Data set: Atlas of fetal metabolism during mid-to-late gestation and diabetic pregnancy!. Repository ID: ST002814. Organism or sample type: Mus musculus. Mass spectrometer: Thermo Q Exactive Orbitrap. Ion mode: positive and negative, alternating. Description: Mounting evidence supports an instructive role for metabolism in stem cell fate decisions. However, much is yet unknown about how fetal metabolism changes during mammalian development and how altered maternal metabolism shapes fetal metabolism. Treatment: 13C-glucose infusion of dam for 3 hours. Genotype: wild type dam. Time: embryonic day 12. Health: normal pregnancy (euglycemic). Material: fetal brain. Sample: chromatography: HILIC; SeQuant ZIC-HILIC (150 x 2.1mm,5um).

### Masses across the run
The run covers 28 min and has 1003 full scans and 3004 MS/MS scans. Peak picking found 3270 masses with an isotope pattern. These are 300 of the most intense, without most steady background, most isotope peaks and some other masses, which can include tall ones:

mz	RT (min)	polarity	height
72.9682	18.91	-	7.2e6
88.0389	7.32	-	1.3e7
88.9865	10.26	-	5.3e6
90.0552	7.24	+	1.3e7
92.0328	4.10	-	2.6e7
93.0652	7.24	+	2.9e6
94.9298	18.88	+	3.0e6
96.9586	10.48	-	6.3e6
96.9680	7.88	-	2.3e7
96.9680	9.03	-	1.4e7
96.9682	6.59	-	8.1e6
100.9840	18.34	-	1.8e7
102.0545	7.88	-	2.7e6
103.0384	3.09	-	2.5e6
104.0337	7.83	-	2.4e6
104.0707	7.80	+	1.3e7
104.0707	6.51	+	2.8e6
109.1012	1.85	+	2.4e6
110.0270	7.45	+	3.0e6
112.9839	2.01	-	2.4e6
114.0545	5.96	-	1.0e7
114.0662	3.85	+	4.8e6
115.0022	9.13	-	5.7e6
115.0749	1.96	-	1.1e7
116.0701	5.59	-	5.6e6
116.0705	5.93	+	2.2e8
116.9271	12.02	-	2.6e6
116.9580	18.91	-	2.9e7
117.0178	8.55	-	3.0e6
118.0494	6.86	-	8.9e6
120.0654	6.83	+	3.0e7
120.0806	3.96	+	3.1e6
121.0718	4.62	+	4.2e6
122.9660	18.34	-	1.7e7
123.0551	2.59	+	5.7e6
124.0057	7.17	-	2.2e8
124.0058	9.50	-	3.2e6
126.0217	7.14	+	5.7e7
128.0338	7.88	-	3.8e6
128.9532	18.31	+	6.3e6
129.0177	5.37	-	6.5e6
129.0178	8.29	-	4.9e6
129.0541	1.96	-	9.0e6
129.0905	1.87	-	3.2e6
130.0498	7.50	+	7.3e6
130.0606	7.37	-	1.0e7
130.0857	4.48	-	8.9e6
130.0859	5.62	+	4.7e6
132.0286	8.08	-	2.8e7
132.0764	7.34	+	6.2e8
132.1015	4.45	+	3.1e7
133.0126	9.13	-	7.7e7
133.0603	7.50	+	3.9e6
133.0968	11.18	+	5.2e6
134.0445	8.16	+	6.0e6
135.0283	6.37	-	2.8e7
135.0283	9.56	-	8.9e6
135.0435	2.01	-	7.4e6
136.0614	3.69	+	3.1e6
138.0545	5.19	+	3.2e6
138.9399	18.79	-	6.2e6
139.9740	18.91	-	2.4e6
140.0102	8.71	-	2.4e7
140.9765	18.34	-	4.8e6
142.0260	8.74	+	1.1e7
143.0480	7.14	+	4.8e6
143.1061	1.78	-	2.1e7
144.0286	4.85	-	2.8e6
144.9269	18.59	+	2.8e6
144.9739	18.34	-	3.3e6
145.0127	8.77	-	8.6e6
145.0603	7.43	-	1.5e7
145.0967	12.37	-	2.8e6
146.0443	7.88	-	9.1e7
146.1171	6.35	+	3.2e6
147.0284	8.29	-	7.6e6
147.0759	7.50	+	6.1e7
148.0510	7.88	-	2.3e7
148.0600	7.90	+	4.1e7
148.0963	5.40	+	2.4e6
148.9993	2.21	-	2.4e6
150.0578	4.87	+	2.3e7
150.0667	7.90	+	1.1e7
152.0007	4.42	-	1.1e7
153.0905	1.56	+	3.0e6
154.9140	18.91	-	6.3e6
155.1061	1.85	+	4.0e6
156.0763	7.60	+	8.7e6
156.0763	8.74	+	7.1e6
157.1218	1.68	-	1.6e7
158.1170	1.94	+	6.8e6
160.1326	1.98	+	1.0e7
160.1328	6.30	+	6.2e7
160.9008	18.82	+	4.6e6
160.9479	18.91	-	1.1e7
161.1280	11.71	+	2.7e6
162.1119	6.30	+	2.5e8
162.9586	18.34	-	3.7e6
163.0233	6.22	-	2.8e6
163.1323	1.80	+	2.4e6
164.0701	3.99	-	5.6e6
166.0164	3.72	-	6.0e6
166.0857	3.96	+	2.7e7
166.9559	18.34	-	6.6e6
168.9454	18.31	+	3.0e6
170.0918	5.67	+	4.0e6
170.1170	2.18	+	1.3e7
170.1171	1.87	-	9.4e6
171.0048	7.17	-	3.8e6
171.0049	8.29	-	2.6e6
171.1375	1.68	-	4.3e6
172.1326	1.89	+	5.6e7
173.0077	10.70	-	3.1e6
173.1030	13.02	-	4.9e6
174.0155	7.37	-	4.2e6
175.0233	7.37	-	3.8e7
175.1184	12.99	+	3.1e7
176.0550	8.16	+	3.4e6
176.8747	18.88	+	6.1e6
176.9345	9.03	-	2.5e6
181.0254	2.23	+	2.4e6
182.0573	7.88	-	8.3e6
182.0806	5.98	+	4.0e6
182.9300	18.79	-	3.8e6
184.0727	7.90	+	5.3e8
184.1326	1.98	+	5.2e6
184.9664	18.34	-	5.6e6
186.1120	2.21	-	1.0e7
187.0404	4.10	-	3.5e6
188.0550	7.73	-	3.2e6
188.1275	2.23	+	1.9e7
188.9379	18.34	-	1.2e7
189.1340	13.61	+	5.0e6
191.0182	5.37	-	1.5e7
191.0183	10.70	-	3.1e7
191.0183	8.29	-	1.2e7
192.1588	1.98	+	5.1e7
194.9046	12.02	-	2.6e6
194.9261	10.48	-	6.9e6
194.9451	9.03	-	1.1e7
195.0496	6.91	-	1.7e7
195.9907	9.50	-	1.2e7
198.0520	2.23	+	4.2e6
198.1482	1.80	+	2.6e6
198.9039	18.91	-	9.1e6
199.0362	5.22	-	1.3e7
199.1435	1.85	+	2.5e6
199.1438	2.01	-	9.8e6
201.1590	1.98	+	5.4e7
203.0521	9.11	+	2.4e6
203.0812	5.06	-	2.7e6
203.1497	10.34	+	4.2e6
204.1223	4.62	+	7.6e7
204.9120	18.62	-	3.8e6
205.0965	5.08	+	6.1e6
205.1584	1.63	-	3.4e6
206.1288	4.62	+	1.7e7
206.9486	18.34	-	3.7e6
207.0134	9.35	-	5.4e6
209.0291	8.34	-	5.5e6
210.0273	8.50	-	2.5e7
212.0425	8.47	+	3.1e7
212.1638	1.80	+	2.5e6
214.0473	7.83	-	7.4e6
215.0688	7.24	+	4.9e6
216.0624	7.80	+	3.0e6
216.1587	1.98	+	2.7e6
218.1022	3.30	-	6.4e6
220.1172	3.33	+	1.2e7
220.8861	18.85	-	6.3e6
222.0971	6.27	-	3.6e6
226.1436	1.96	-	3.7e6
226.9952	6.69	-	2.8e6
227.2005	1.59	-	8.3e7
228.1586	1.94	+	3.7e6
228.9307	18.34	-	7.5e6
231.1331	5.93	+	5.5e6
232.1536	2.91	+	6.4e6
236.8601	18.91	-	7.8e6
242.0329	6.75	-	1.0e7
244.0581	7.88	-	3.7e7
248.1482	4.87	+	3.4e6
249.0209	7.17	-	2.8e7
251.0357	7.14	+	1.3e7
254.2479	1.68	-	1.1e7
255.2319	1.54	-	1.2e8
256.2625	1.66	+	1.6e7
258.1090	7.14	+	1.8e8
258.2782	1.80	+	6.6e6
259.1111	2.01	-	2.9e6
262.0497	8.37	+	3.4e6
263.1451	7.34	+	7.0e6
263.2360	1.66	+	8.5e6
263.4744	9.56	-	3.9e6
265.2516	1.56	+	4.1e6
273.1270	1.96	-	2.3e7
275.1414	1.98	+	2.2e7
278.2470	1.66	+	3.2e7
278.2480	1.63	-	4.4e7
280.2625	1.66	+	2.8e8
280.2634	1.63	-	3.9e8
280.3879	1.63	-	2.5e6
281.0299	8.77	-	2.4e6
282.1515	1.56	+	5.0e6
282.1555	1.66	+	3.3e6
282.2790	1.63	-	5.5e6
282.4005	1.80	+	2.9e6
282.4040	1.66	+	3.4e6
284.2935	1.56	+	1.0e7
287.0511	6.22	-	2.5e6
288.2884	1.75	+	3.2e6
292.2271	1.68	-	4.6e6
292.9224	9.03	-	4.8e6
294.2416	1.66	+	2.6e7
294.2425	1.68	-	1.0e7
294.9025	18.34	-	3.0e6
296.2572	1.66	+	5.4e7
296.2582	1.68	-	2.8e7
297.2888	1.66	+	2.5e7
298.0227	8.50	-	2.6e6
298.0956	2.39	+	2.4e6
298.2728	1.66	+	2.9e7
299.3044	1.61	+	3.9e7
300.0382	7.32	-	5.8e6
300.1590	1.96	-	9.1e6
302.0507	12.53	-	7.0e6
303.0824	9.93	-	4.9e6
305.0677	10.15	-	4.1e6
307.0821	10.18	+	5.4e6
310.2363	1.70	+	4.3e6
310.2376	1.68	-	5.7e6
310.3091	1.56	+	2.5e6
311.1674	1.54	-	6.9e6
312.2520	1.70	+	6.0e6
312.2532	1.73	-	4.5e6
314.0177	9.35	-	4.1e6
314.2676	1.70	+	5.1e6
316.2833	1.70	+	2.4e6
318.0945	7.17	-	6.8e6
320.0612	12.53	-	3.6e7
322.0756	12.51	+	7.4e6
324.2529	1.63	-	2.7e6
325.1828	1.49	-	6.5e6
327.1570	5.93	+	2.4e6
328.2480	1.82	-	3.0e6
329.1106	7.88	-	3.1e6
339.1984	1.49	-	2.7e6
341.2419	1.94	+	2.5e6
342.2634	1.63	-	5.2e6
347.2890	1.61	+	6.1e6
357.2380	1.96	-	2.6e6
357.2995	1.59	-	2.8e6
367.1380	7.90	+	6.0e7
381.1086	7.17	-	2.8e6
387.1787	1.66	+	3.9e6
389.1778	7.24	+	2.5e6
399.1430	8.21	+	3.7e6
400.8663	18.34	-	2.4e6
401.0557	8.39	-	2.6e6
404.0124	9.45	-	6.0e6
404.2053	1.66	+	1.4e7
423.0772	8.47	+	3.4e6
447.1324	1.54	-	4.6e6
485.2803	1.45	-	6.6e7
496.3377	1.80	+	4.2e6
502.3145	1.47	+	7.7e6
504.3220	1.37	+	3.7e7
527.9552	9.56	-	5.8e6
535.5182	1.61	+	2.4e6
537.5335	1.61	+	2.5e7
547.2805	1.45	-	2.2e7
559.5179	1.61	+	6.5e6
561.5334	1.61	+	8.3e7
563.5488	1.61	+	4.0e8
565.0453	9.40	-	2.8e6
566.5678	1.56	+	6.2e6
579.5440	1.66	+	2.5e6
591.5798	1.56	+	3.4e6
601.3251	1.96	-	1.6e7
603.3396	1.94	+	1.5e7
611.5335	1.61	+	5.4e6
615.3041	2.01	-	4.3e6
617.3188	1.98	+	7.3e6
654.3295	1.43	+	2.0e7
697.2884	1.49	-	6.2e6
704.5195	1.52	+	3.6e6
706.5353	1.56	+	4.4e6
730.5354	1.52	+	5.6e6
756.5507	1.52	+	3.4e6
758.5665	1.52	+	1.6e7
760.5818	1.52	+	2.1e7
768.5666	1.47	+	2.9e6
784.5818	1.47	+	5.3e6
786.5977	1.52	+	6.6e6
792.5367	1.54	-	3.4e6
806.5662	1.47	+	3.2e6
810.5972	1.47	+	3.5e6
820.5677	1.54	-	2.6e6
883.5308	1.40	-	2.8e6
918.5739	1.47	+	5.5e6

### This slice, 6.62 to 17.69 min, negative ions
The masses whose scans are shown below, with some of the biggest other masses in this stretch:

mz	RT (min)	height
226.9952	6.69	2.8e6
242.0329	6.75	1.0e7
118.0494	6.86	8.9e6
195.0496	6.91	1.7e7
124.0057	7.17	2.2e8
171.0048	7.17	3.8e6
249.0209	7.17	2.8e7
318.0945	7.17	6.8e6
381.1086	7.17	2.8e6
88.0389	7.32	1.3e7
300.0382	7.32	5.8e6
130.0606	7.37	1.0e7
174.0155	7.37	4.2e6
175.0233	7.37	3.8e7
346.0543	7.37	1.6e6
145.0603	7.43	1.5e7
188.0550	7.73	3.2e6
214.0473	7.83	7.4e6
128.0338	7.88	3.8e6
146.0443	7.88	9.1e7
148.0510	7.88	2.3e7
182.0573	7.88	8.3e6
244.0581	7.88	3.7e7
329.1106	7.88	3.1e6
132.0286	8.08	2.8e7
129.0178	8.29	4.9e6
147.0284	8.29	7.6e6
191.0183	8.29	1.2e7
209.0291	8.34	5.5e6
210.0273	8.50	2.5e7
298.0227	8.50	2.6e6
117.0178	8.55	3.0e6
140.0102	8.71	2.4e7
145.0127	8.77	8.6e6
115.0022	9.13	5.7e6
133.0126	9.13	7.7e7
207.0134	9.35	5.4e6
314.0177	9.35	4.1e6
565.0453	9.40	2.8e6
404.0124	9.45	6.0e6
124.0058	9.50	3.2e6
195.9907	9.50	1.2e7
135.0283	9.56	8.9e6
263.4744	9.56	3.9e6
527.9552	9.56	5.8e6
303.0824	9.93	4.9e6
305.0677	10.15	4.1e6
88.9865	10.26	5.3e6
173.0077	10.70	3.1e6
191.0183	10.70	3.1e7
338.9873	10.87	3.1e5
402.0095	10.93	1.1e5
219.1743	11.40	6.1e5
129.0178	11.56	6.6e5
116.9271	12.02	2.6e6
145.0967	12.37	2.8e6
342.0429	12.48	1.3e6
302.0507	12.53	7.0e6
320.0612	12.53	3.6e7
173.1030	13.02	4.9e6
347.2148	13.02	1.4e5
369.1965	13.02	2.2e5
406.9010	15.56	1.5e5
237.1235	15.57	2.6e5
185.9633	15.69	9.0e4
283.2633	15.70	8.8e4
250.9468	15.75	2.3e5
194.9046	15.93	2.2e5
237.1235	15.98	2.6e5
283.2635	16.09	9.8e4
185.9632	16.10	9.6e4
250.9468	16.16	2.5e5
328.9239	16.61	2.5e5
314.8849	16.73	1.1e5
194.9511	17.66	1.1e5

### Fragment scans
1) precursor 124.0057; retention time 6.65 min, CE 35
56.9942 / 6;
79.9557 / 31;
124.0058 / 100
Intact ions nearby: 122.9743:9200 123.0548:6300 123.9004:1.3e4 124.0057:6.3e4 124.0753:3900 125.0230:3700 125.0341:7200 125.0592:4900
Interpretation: Reads as inorganic or metal-containing ion. This scan alone may not settle the call. (p = 0.78)

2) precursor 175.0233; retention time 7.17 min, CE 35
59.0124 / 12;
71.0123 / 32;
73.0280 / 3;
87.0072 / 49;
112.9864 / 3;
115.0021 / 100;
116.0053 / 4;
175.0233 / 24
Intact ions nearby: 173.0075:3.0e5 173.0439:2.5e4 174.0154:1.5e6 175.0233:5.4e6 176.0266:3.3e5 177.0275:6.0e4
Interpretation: Tentative composition C6H7O6-. Another ion of the same compound would help confirm this. Much of the strong signal is not assigned to this ion.

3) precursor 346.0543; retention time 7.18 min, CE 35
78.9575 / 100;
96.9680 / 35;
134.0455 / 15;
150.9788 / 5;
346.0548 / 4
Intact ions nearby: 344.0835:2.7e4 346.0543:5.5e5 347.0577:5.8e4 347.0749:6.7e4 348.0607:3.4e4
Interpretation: Tentative composition C10H13N5O7P-. This scan alone may not settle the call. Much of the strong signal is not assigned to this ion.

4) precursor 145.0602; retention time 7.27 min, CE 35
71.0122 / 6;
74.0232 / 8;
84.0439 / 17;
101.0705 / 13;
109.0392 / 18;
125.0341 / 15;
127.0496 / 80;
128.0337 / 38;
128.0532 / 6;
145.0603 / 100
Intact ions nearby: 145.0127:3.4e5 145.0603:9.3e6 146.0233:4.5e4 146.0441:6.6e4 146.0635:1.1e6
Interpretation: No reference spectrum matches. Formula: undetermined. Losses from the precursor: NH3 to 128.0337, H2O to 127.0496, 2 H2O to 109.0392, CO2 to 101.0705.

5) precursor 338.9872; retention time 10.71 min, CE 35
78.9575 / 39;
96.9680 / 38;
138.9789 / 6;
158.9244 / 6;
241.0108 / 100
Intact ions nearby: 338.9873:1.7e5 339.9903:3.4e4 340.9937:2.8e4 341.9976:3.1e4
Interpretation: Level 2: Glucose-1,6-diphosphate | C6H14O12P2 | [M-H]- | O=P(O)(O)OCC1OC(OP(=O)(O)O)C(O)C(O)C1O Regioisomers cannot be ruled out by MS2. Class: Organic oxygen compounds / Organooxygen compounds.
Annotated peaks: 241.0108 C6H10O8P- loss of H3PO4

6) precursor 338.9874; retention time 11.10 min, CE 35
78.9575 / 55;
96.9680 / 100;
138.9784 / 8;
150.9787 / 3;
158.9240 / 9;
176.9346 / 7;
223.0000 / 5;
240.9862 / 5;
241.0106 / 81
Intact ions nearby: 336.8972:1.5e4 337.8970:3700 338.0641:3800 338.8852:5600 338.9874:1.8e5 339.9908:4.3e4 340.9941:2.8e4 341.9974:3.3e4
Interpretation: Level 2: Fosfructose | C6H14O12P2 | [M-H]- | OC1C(COP(=O)(O)O)OC(O)(COP(=O)(O)O)C1O The isomer Glucose-1,6-diphosphate (O=P(O)(O)OCC1OC(OP(=O)(O)O)C(O)C(O)C1O) fits about as well.
Annotated peaks: 241.0106 C6H10O8P- loss of H3PO4

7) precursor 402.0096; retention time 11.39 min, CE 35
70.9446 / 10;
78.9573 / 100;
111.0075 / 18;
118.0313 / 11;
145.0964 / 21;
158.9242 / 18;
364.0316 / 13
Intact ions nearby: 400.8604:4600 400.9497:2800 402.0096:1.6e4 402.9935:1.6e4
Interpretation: [M-H]- of C9H15N3O11P2; best candidate, uncertain: Cytidine 5'-diphosphate, N=c1ccn(C2OC(COP(=O)(O)OP(=O)(O)O)C(O)C2O)c(O)n1. Much of the strong signal is not assigned to this ion.

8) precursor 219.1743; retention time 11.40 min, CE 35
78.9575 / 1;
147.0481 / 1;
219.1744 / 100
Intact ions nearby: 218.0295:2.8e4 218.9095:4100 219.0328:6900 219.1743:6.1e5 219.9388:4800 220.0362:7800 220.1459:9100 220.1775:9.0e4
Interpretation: Tentative composition C15H23O-. This scan alone may not settle the call.

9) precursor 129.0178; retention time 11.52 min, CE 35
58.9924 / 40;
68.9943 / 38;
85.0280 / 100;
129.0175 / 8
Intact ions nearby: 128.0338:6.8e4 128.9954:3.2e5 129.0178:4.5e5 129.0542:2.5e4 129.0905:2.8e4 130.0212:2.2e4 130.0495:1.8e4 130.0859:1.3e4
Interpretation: Tentative composition C5H5O4-.

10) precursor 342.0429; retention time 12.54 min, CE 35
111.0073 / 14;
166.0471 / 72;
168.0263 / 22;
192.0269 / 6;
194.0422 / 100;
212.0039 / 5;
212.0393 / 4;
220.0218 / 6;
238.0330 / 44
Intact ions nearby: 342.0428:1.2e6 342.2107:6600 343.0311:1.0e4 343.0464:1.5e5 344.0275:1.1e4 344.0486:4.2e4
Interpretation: Likely formula C11H15NO10 ([M+Na-2H]-, ion C11H13NNaO10-). (p = 0.93). Class: Carboxylic acids and derivatives. Another ion of the same compound would help confirm this.
Annotated peaks: 111.0073 C3H4NaO3-; 192.0269 C7H7NNaO4-; 212.0039 C4H6NO9-; 220.0218 C8H7NNaO5-; 238.0330 C8H9NNaO6-

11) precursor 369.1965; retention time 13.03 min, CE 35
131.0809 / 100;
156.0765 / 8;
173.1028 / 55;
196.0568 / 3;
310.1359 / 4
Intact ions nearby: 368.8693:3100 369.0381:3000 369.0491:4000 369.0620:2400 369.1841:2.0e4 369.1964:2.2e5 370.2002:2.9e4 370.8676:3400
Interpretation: Ion formula C12H26N8NaO4-; adduct and structure open. Another ion of the same compound would help confirm this. (p = 0.98)

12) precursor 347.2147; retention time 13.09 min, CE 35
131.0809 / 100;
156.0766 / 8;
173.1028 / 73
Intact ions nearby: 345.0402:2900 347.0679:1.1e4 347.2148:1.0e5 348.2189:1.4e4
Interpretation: Ion formula C12H27N8O4-; adduct and structure open. (p = 1.00) Class: Carboxylic acids and derivatives.

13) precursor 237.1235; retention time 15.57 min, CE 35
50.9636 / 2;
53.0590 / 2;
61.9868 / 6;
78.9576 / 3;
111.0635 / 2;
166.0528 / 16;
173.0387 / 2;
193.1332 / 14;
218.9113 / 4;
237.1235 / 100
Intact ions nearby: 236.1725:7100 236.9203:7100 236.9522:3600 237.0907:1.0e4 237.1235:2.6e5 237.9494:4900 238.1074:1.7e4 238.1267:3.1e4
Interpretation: Tentative composition C12H17N2O3-. This scan alone may not settle the call.

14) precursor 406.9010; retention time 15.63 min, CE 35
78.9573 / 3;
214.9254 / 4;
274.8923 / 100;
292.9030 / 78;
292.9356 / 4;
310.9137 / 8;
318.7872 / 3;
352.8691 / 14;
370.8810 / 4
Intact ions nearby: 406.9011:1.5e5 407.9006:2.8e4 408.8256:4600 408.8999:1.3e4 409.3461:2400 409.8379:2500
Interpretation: Reads as inorganic or metal-containing ion. (p = 0.80)

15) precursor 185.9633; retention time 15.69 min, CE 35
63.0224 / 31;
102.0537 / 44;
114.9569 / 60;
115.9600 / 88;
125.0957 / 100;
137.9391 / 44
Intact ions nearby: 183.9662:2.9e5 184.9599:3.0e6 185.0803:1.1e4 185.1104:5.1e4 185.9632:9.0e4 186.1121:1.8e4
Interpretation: Reads as inorganic or metal-containing ion. (p = 0.80)

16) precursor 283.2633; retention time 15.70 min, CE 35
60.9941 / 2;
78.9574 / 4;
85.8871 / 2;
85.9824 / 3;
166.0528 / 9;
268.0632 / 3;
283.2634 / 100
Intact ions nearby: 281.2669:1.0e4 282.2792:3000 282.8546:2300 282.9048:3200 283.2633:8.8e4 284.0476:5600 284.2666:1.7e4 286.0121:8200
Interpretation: Tentative composition C18H35O2-.

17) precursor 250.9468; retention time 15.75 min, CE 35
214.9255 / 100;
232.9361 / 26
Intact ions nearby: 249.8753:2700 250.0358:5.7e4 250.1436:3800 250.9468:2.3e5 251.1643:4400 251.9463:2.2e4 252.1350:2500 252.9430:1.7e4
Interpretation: Reads as inorganic or metal-containing ion. (p = 0.80)

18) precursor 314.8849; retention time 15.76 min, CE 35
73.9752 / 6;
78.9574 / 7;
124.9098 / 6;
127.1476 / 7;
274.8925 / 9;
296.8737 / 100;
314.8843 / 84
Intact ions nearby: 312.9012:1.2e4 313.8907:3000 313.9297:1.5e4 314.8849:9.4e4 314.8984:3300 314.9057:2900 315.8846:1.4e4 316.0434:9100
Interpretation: Reads as inorganic or metal-containing ion. This scan alone may not settle the call. (p = 0.78)

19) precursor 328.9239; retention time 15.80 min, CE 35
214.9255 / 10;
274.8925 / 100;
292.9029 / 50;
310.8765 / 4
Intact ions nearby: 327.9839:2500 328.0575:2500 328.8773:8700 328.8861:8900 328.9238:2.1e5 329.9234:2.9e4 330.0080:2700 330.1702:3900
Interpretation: Reads as inorganic or metal-containing ion. (p = 0.80)

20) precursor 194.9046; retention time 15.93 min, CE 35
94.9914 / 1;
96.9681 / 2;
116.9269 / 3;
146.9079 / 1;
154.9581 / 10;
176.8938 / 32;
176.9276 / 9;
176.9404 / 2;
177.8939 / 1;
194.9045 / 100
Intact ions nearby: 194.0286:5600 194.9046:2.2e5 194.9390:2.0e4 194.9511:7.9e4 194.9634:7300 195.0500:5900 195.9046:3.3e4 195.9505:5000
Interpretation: Reads as inorganic or metal-containing ion. (p = 0.80)

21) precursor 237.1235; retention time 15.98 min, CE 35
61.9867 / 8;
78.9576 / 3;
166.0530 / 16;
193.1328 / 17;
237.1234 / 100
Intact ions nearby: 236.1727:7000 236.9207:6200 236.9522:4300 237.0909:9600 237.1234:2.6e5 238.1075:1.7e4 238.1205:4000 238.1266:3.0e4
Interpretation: Tentative composition C12H17N2O3-. This scan alone may not settle the call.

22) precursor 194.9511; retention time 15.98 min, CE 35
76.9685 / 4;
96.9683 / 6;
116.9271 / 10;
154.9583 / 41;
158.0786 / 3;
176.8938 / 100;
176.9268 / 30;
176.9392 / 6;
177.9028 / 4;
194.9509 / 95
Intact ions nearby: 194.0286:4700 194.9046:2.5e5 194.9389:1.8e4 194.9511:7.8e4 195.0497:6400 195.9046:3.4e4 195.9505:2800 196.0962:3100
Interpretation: Reads as inorganic or metal-containing ion. (p = 0.80) The spectrum may be mixed.

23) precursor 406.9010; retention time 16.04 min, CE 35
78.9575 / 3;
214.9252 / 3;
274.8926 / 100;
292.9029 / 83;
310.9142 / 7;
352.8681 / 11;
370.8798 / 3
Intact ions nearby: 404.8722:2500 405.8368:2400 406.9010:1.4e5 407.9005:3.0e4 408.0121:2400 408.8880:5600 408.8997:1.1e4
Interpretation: Reads as inorganic or metal-containing ion. (p = 0.80)

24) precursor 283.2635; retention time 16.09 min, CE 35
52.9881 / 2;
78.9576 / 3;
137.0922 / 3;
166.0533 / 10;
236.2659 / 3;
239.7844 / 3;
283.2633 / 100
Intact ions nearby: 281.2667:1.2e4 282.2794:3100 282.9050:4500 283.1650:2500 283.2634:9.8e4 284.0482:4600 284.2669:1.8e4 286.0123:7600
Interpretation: Tentative composition C18H35O2-.

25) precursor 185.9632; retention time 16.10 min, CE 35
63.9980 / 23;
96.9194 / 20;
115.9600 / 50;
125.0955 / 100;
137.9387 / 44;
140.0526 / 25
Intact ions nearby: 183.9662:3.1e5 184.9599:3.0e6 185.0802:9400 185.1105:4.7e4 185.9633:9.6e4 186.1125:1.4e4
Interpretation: Reads as inorganic or metal-containing ion. This scan alone may not settle the call. (p = 0.78)

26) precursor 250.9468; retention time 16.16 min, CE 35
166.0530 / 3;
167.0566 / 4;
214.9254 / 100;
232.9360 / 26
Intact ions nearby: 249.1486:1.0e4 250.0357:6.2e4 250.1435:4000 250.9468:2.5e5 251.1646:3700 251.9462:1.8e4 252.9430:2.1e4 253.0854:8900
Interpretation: Reads as inorganic or metal-containing ion. (p = 0.80)

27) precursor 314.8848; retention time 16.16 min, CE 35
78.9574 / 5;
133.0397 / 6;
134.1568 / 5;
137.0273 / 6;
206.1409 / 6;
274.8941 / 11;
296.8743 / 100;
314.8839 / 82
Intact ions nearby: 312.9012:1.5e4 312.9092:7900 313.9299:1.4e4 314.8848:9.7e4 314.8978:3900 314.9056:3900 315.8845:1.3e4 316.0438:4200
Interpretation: Reads as inorganic or metal-containing ion. (p = 0.65)

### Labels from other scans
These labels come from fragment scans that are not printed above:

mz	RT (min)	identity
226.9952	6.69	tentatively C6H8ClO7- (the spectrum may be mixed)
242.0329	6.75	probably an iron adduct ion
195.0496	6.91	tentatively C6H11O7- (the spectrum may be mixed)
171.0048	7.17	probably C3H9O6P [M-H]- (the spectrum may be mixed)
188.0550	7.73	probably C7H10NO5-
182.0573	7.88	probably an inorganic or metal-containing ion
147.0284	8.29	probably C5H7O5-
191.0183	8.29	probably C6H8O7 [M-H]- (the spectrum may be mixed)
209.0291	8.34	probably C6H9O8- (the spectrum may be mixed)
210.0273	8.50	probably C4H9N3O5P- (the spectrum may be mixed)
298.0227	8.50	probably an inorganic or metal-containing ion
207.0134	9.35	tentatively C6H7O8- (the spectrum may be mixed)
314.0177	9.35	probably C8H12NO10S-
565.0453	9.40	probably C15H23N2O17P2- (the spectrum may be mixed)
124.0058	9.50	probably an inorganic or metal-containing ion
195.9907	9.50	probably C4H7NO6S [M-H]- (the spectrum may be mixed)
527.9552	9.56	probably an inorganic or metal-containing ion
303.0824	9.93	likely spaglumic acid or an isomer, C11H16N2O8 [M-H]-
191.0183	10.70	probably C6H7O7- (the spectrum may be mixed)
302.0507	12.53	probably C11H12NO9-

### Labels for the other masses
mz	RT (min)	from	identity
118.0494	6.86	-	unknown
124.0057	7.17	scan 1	probably an inorganic or metal-containing ion
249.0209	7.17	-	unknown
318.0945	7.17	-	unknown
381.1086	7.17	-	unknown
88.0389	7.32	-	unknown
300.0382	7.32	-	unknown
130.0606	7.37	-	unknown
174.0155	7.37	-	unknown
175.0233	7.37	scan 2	tentatively C6H7O6- (the spectrum may be mixed)
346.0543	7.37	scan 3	tentatively C10H13N5O7P- (the spectrum may be mixed)
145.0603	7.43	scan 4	unknown
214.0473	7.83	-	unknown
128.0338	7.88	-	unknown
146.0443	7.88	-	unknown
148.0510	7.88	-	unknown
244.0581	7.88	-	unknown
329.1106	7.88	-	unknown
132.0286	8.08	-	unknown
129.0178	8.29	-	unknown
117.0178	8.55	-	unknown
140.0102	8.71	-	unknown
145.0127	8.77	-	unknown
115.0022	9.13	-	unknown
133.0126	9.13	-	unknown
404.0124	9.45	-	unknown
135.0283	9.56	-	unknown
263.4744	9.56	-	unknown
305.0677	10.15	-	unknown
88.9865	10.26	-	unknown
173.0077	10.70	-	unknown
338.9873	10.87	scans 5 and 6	putatively Glucose-1,6-diphosphate or an isomer, C6H14O12P2 [M-H]-
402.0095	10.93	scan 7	tentatively Cytidine 5'-diphosphate, C9H15N3O11P2 [M-H]- (the spectrum may be mixed)
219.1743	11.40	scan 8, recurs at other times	tentatively C15H23O- (perhaps background, or a peak's tail)
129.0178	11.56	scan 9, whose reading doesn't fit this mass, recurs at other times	unknown (perhaps background, or a peak's tail)
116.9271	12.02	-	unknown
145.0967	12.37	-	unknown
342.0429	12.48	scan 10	probably C11H15NO10 [M+Na-2H]-
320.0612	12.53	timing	probably [M-H]- of the molecule that gives 342.0429 (C11H15NO10)
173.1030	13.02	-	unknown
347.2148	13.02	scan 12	C12H27N8O4-
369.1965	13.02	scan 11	probably C12H26N8NaO4-
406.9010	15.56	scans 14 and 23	probably an inorganic or metal-containing ion
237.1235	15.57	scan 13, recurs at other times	tentatively C12H17N2O3- (perhaps background, or a peak's tail)
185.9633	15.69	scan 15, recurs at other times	probably an inorganic or metal-containing ion (perhaps background, or a peak's tail)
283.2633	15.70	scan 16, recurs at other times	tentatively C18H35O2- (perhaps background, or a peak's tail)
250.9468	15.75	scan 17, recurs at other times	probably an inorganic or metal-containing ion (perhaps background, or a peak's tail)
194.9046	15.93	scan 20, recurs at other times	probably an inorganic or metal-containing ion (perhaps background, or a peak's tail)
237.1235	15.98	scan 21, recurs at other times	tentatively C12H17N2O3- (perhaps background, or a peak's tail)
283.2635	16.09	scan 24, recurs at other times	tentatively C18H35O2- (perhaps background, or a peak's tail)
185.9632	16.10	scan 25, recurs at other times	probably an inorganic or metal-containing ion (perhaps background, or a peak's tail)
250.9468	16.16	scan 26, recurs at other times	probably an inorganic or metal-containing ion (perhaps background, or a peak's tail)
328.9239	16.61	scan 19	probably an inorganic or metal-containing ion
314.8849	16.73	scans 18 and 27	probably an inorganic or metal-containing ion
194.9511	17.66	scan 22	probably an inorganic or metal-containing ion

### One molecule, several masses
- At 12.48 min, 2 masses probably come from one molecule, C11H15NO10: 342.0429 [M+Na-2H]- and 320.0612 [M-H]-.